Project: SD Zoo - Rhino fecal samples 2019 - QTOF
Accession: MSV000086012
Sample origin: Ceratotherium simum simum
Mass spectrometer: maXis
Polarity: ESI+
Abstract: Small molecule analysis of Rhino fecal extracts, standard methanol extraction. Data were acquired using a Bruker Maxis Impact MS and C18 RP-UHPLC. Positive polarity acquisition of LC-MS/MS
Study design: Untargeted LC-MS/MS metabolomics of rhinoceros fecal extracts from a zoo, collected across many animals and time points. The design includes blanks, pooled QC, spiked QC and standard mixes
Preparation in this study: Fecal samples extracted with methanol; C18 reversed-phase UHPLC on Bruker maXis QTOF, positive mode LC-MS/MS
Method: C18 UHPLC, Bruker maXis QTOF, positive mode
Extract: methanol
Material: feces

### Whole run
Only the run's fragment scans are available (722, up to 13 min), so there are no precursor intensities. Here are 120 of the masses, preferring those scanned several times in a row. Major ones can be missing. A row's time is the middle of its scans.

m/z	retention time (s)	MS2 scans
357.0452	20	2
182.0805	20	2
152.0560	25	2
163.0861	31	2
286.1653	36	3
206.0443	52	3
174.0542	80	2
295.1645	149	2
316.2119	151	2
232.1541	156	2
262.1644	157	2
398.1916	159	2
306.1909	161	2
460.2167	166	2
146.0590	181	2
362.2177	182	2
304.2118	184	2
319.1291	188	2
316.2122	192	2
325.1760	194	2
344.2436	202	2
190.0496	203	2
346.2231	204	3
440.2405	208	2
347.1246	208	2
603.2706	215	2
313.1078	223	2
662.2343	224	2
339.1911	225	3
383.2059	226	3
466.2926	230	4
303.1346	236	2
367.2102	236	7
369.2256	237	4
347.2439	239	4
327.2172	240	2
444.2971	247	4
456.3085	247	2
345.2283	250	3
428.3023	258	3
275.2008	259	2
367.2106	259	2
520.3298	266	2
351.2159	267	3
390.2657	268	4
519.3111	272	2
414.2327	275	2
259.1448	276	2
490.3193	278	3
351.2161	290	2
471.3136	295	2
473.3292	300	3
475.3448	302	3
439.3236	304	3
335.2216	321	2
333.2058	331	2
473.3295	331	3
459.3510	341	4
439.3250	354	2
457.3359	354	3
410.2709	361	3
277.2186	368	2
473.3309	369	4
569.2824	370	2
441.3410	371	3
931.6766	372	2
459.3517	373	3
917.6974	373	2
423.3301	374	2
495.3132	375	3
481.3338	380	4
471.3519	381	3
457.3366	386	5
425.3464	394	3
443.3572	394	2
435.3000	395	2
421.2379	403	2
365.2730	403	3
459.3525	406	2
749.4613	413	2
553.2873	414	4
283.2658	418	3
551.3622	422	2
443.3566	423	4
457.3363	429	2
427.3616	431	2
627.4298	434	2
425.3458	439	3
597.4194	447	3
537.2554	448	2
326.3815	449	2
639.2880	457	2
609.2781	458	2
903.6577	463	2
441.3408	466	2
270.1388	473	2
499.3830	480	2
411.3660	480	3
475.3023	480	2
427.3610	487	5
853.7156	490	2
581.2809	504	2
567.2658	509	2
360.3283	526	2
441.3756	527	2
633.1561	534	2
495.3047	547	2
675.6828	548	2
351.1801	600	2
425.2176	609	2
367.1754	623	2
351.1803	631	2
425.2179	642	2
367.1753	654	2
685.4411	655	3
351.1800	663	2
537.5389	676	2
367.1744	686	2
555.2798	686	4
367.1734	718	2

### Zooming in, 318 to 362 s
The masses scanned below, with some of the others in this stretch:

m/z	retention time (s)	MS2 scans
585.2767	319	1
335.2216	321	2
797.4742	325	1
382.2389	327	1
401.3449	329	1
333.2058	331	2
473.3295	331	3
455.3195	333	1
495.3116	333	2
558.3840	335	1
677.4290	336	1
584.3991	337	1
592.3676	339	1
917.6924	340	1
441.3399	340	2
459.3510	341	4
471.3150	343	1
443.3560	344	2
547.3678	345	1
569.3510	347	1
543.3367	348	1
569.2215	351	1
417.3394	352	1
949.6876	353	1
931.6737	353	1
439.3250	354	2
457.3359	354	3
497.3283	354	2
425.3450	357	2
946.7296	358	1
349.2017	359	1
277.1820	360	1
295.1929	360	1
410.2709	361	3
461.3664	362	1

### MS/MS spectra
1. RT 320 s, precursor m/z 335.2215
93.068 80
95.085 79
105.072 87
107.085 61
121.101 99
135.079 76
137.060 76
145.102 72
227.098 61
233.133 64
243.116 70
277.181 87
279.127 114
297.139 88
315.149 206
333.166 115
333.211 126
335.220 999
Tentative composition C20H31O4+.

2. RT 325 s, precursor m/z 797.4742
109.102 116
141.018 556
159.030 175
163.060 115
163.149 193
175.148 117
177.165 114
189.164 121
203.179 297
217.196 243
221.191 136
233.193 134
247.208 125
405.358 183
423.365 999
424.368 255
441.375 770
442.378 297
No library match. Formula: undetermined. Fragments with one fitting formula: 163.149 C12H19+, 109.102 C8H13+.

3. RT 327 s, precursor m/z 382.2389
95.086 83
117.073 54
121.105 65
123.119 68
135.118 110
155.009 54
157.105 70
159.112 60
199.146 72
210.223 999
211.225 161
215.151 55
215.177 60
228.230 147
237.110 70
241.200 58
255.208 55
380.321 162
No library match. Ranked ion formulas (unconfirmed): C21H36NO3S+ 0.32. Fragments with one fitting formula: 135.118 C10H15+.

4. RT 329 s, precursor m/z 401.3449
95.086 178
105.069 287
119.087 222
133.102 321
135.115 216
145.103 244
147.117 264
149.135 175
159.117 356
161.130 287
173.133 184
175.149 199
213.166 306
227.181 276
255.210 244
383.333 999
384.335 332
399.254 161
Likely 5beta-cholestane-3alpha,7alpha,12alpha,26-tetrol, CC(CO)CCCC(C)C1CCC2C3C(O)CC4CC(O)CCC4(C)C3CC(O)C12C or a close isomer (C27H48O4, [M+H-2H2O]+). Class: Steroids and steroid derivatives. A better scan would help confirm this.
Chance of each structure for C27H48O4 [M+H-2H2O]+:
5beta-cholestane-3alpha,7alpha,12alpha,26-tetrol, CC(CO)CCCC(C)C1CCC2C3C(O)CC4CC(O)CCC4(C)C3CC(O)C12C, p=0.39
Cholestane-3,7,12,25-tetrol, CC(CCCC(C)(C)O)C1CCC2C3C(O)CC4CC(O)CCC4(C)C3CC(O)C12C, p=0.03
Cholestane-3,5,6,26-tetrol, CC(CO)CCCC(C)C1CCC2C3CC(O)C4(O)CC(O)CCC4(C)C3CCC12C, p=0.03
something else, p=0.55
Annotated peaks:
95.086 C7H11+
105.069 C8H9+
119.087 C9H11+
133.102 C10H13+
135.115 C10H15+
147.117 C11H15+
159.117 C12H15+
161.130 C12H17+
173.133 C13H17+
175.149 C13H19+
227.181 C17H23+
255.210 C19H27+
383.333 C27H43O+ loss of H2O

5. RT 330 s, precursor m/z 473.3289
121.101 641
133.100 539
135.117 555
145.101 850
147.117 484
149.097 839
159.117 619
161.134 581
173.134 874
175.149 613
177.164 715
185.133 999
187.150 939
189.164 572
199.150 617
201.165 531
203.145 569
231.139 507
Ion C29H45O5+, likely [M+H]+ of C29H44O5; structure open.
Annotated peaks:
121.101 C9H13+
133.100 C10H13+
135.117 C10H15+
145.101 C11H13+
147.117 C11H15+
149.097 C10H13O+
159.117 C12H15+
173.134 C13H17+
175.149 C13H19+
177.164 C13H21+
185.133 C14H17+
189.164 C14H21+
201.165 C15H21+
203.145 C14H19O+
231.139 C15H19O2+

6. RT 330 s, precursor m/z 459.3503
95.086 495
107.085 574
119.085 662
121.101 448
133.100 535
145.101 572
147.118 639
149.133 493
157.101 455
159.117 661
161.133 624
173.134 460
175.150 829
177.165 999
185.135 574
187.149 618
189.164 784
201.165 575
Tentative composition C29H47O4+.
Annotated peaks:
95.086 C7H11+
107.085 C8H11+
119.085 C9H11+
121.101 C9H13+
133.100 C10H13+
145.101 C11H13+
147.118 C11H15+
149.133 C11H17+
157.101 C12H13+
159.117 C12H15+
161.133 C12H17+
173.134 C13H17+
177.165 C13H21+
187.149 C14H19+
189.164 C14H21+
201.165 C15H21+

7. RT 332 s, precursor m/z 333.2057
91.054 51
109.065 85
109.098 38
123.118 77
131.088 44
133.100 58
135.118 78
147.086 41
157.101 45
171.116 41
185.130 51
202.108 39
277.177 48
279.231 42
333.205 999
Tentative composition C20H29O4+.
Chance of each structure:
COC(=O)OC1CCC2C3CCC4=CC(=O)CCC4C3CCC12C as [M+H]+, p=0.04
COC(=O)C(=CCC1C(=O)CCC2C(C)(C)C(O)CCC12C)C1CO1 as [M+H-H2O]+, p=0.04
O=C1C=C2CCC3C(CCC4(CO)C(C(=O)CO)CCC34)C2CC1 as [M+H]+, p=0.03
something else, p=0.89
Annotated peaks:
91.054 C7H7+
109.065 C7H9O+
123.118 C9H15+
133.100 C10H13+
135.118 C10H15+
157.101 C12H13+
171.116 C13H15+
185.130 C14H17+
277.177 C17H25O3+ loss of C3H4O
333.205 precursor

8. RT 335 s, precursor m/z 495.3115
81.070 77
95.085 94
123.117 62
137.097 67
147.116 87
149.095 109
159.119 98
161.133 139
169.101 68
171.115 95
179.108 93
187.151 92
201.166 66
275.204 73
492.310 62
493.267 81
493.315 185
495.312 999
Appears at about the same time as scan 5, and together they fit one molecule, C29H44O5, as [M+H]+ there and [M+Na]+ here. So this ion is probably C29H44NaO5+.
Annotated peaks:
81.070 C6H9+
95.085 C7H11+
123.117 C9H15+
137.097 C9H13O+
147.116 C11H15+
161.133 C12H17+
169.101 C13H13+
179.108 C11H15O2+
495.312 precursor

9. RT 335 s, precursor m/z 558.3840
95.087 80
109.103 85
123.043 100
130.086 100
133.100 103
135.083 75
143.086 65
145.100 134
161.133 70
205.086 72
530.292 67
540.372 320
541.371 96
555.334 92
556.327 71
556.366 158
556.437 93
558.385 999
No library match. Ranked ion formulas (unconfirmed): C33H52NO6+ 0.41. Mass differences fit H2O to 540.372. Fragments with one fitting formula: 95.087 C7H11+.

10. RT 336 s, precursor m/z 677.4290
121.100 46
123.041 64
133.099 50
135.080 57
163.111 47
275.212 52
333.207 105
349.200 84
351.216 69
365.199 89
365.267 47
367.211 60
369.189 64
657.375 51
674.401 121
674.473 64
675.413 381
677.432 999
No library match. Ranked ion formulas (unconfirmed): C37H62N2O7P+ 0.08.

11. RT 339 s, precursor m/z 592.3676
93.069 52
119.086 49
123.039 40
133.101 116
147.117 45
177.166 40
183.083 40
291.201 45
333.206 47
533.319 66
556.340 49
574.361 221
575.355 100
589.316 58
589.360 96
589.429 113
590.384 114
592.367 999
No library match. Formula: undetermined. Mass differences fit H2O to 574.361.

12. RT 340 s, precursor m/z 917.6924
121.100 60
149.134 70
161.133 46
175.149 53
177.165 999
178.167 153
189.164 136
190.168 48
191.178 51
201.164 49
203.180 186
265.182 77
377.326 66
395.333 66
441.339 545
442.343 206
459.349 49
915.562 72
Composition C58H93O8+; not identified further.
Annotated peaks:
121.100 C9H13+
149.134 C11H17+
161.133 C12H17+
175.149 C13H19+
177.165 C13H21+
189.164 C14H21+
191.178 C14H23+
201.164 C15H21+
203.180 C15H23+
377.326 C21H45O5+
395.333 C28H43O+
441.339 C29H45O3+
459.349 C29H47O4+

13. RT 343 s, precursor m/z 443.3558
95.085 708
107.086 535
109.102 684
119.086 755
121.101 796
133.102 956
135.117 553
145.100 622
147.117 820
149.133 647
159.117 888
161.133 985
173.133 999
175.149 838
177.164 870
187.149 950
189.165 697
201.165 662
Ion C29H47O3+, likely [M+H]+ of C29H46O3; structure open. A better scan would help confirm this.
Annotated peaks:
95.085 C7H11+
107.086 C8H11+
109.102 C8H13+
119.086 C9H11+
121.101 C9H13+
133.102 C10H13+
135.117 C10H15+
145.100 C11H13+
147.117 C11H15+
149.133 C11H17+
159.117 C12H15+
161.133 C12H17+
173.133 C13H17+
175.149 C13H19+
177.164 C13H21+
187.149 C14H19+
189.165 C14H21+
201.165 C15H21+

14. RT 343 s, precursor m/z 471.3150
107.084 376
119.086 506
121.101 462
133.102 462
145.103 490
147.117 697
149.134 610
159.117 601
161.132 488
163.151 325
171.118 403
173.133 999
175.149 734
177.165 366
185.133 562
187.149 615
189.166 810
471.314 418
Tentative composition C29H43O5+. A better scan would help confirm this.
Annotated peaks:
107.084 C8H11+
119.086 C9H11+
121.101 C9H13+
133.102 C10H13+
147.117 C11H15+
149.134 C11H17+
159.117 C12H15+
161.132 C12H17+
171.118 C13H15+
173.133 C13H17+
175.149 C13H19+
177.165 C13H21+
185.133 C14H17+
187.149 C14H19+
471.314 precursor

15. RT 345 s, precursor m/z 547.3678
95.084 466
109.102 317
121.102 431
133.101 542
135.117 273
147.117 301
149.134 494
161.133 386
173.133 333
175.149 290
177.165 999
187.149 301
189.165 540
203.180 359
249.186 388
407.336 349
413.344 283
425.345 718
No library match. Formula: undetermined. Fragments with one fitting formula: 135.117 C10H15+, 121.102 C9H13+, 109.102 C8H13+.

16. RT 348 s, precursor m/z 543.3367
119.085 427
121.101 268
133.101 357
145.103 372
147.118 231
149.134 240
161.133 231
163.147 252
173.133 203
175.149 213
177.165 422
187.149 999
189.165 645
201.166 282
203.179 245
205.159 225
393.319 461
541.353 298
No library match. Formula: undetermined.

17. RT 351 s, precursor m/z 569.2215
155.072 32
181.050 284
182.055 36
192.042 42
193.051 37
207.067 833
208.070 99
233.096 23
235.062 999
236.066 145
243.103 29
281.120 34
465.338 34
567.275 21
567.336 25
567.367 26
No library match. Ranked ion formulas (unconfirmed): C27H37O13+ 0.29.

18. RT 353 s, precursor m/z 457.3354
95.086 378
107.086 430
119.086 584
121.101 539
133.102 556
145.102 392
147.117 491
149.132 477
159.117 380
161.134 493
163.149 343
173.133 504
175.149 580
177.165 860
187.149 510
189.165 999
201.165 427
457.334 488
Composition C29H45O4+; not identified further.
Chance of each structure for C29H44O4 [M+H]+:
30-Norhederagenin, C=C1CCC2(C(=O)O)CCC3(C)C(=CCC4C5(C)CCC(O)C(C)(CO)C5CCC43C)C2C1, p=0.05
CC(C)=CCCC1=C2C(CC3(C)C2CC(O)C2C4(C)CCC(O)C(C)C4CCC23C)OC1=O, p=0.05
something else, p=0.90
Annotated peaks:
95.086 C7H11+
107.086 C8H11+
119.086 C9H11+
121.101 C9H13+
133.102 C10H13+
145.102 C11H13+
147.117 C11H15+
149.132 C11H17+
159.117 C12H15+
161.134 C12H17+
163.149 C12H19+
173.133 C13H17+
175.149 C13H19+
177.165 C13H21+
187.149 C14H19+
189.165 C14H21+
201.165 C15H21+
457.334 precursor

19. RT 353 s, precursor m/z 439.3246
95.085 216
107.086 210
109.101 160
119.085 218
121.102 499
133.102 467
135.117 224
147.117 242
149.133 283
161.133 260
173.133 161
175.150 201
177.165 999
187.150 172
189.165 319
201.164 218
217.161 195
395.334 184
Composition C29H43O3+; not identified further.
Annotated peaks:
95.085 C7H11+
107.086 C8H11+
109.101 C8H13+
119.085 C9H11+
121.102 C9H13+
133.102 C10H13+
135.117 C10H15+
147.117 C11H15+
149.133 C11H17+
161.133 C12H17+
173.133 C13H17+
175.150 C13H19+
177.165 C13H21+
189.165 C14H21+
201.164 C15H21+
395.334 C28H43O+ loss of CO2

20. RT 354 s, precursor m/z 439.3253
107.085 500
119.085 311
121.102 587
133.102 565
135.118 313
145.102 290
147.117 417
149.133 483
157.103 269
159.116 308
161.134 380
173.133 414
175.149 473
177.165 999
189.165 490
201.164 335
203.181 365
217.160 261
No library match. Ranked ion formulas (unconfirmed): C22H47O8+ 0.54; C26H47O3S+ 0.15. The first would be C22H46O8 as [M+H]+. If C22H47O8+: assigned ions: 217.160 C15H21O+, 203.181 C15H23+, 201.164 C15H21+, 189.165 C14H21+, 177.165 C13H21+, 175.149 C13H19+, 173.133 C13H17+, 159.116 C12H15+, 157.103 C12H13+, 149.133 C11H17+, 147.117 C11H15+, 145.102 C11H13+, 135.118 C10H15+, 133.102 C10H13+, 121.102 C9H13+, 119.085 C9H11+, 107.085 C8H11+.

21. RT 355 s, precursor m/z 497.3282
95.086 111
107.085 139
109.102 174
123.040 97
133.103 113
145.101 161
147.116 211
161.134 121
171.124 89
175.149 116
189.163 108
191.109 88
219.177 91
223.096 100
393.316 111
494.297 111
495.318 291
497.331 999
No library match. Formula: undetermined. Fragments with one fitting formula: 109.102 C8H13+, 95.086 C7H11+.

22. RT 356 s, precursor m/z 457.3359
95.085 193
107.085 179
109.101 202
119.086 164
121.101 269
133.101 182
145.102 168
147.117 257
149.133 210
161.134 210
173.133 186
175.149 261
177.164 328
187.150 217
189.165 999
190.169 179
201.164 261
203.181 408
Ion C29H45O4+, likely [M+H]+ of C29H44O4; structure open.
Annotated peaks:
95.085 C7H11+
107.085 C8H11+
109.101 C8H13+
119.086 C9H11+
121.101 C9H13+
133.101 C10H13+
145.102 C11H13+
147.117 C11H15+
149.133 C11H17+
161.134 C12H17+
173.133 C13H17+
175.149 C13H19+
177.164 C13H21+
187.150 C14H19+
189.165 C14H21+
201.164 C15H21+
203.181 C15H23+

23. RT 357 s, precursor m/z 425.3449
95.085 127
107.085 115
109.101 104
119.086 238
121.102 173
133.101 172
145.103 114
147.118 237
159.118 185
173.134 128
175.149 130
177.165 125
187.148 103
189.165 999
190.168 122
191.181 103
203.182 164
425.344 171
Composition C29H45O2+; not identified further.
Annotated peaks:
95.085 C7H11+
107.085 C8H11+
109.101 C8H13+
119.086 C9H11+
121.102 C9H13+
133.101 C10H13+
145.103 C11H13+
147.118 C11H15+
159.118 C12H15+
175.149 C13H19+
187.148 C14H19+
189.165 C14H21+
191.181 C14H23+
425.344 precursor

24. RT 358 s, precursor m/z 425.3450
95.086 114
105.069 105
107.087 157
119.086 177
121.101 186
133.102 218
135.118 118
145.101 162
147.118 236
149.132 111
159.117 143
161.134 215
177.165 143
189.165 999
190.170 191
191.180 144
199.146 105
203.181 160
Composition C29H45O2+; not identified further. A better scan would help confirm this.
Annotated peaks:
95.086 C7H11+
105.069 C8H9+
107.087 C8H11+
119.086 C9H11+
121.101 C9H13+
133.102 C10H13+
135.118 C10H15+
145.101 C11H13+
147.118 C11H15+
149.132 C11H17+
159.117 C12H15+
177.165 C13H21+
189.165 C14H21+
191.180 C14H23+
199.146 C15H19+
203.181 C15H23+

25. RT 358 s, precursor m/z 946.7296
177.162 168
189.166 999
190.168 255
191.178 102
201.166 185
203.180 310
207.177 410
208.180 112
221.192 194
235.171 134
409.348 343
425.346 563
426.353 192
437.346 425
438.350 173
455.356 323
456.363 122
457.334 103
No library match. Formula: undetermined.

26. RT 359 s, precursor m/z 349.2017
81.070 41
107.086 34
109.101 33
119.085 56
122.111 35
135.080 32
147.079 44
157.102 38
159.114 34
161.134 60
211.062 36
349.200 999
Tentative composition C20H29O5+. This spectrum alone may not be enough to confirm it.
Annotated peaks:
81.070 C6H9+
107.086 C8H11+
109.101 C8H13+
119.085 C9H11+
135.080 C9H11O+
147.079 C10H11O+
157.102 C12H13+
349.200 precursor

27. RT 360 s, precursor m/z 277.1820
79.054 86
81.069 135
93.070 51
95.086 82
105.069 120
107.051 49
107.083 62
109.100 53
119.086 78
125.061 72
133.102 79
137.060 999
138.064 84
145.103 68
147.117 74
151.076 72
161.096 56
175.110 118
Tentative composition C17H25O3+. A better scan would help confirm this.
Chance of each structure for C17H24O3 [M+H]+:
shogaol, CCCCCC=CC(=O)CCc1ccc(O)c(OC)c1, p=0.31
something else, p=0.69
Annotated peaks:
79.054 C6H7+
81.069 C6H9+
93.070 C7H9+
95.086 C7H11+
105.069 C8H9+
107.051 C7H7O+
109.100 C8H13+
119.086 C9H11+
125.061 C7H9O2+
133.102 C10H13+
137.060 C8H9O2+
147.117 C11H15+
151.076 C9H11O2+
161.096 C11H13O+
175.110 C12H15O+

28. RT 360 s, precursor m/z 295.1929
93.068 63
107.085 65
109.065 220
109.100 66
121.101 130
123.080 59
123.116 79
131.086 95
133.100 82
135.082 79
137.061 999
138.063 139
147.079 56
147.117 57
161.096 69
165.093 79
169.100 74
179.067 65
Ion C17H27O4+, likely [M+H]+ of C17H26O4; structure open. A better scan would help confirm this.
Annotated peaks:
93.068 C7H9+
107.085 C8H11+
109.065 C7H9O+
109.100 C8H13+
121.101 C9H13+
123.080 C8H11O+
123.116 C9H15+
131.086 C10H11+
133.100 C10H13+
137.061 C8H9O2+
147.079 C10H11O+
147.117 C11H15+
161.096 C11H13O+

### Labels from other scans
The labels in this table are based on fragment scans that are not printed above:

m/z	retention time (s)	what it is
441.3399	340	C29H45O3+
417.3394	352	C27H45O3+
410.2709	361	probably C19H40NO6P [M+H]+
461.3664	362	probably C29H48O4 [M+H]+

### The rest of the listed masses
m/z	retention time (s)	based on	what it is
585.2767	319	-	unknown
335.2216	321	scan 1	tentatively C20H31O4+
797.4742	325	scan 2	unknown
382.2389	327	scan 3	unknown
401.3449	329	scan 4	likely 5beta-cholestane-3alpha,7alpha,12alpha,26-tetrol or an isomer, C27H48O4 [M+H-2H2O]+
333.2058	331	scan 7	tentatively C20H29O4+
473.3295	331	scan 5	probably C29H44O5 [M+H]+
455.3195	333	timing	probably [M+H-H2O]+ of the molecule that gives 473.3295 (C29H44O5)
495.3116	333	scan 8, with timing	probably [M+Na]+ of the molecule that gives 473.3295 (C29H44O5)
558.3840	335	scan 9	unknown
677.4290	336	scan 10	unknown
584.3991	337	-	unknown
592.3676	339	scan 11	unknown
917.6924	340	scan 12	C58H93O8+
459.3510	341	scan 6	tentatively C29H47O4+
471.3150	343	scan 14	tentatively C29H43O5+
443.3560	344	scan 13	probably C29H46O3 [M+H]+
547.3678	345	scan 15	unknown
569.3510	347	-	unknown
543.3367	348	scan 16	unknown
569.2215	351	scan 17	unknown
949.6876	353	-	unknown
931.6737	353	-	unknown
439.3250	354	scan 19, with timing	probably [M+H-H2O]+ of the molecule that gives 457.3359 (C29H44O4)
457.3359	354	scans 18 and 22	probably C29H44O4 [M+H]+
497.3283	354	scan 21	unknown
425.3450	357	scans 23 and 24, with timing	probably [M+H-2H2O]+ of the molecule that gives 461.3664 (C29H48O4)
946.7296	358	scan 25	unknown
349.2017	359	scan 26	tentatively C20H29O5+
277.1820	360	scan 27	tentatively C17H25O3+
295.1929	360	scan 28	probably C17H26O4 [M+H]+

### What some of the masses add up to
- At 331 s, 3 masses probably come from one molecule, C29H44O5: 473.3295 [M+H]+, 495.3116 [M+Na]+ and 455.3195 [M+H-H2O]+.
- At 354 s, 2 masses probably come from one molecule, C29H44O4: 457.3359 [M+H]+ and 439.3250 [M+H-H2O]+.
- At 362 s, 2 masses probably come from one molecule, C29H48O4: 461.3664 [M+H]+ and 425.3450 [M+H-2H2O]+.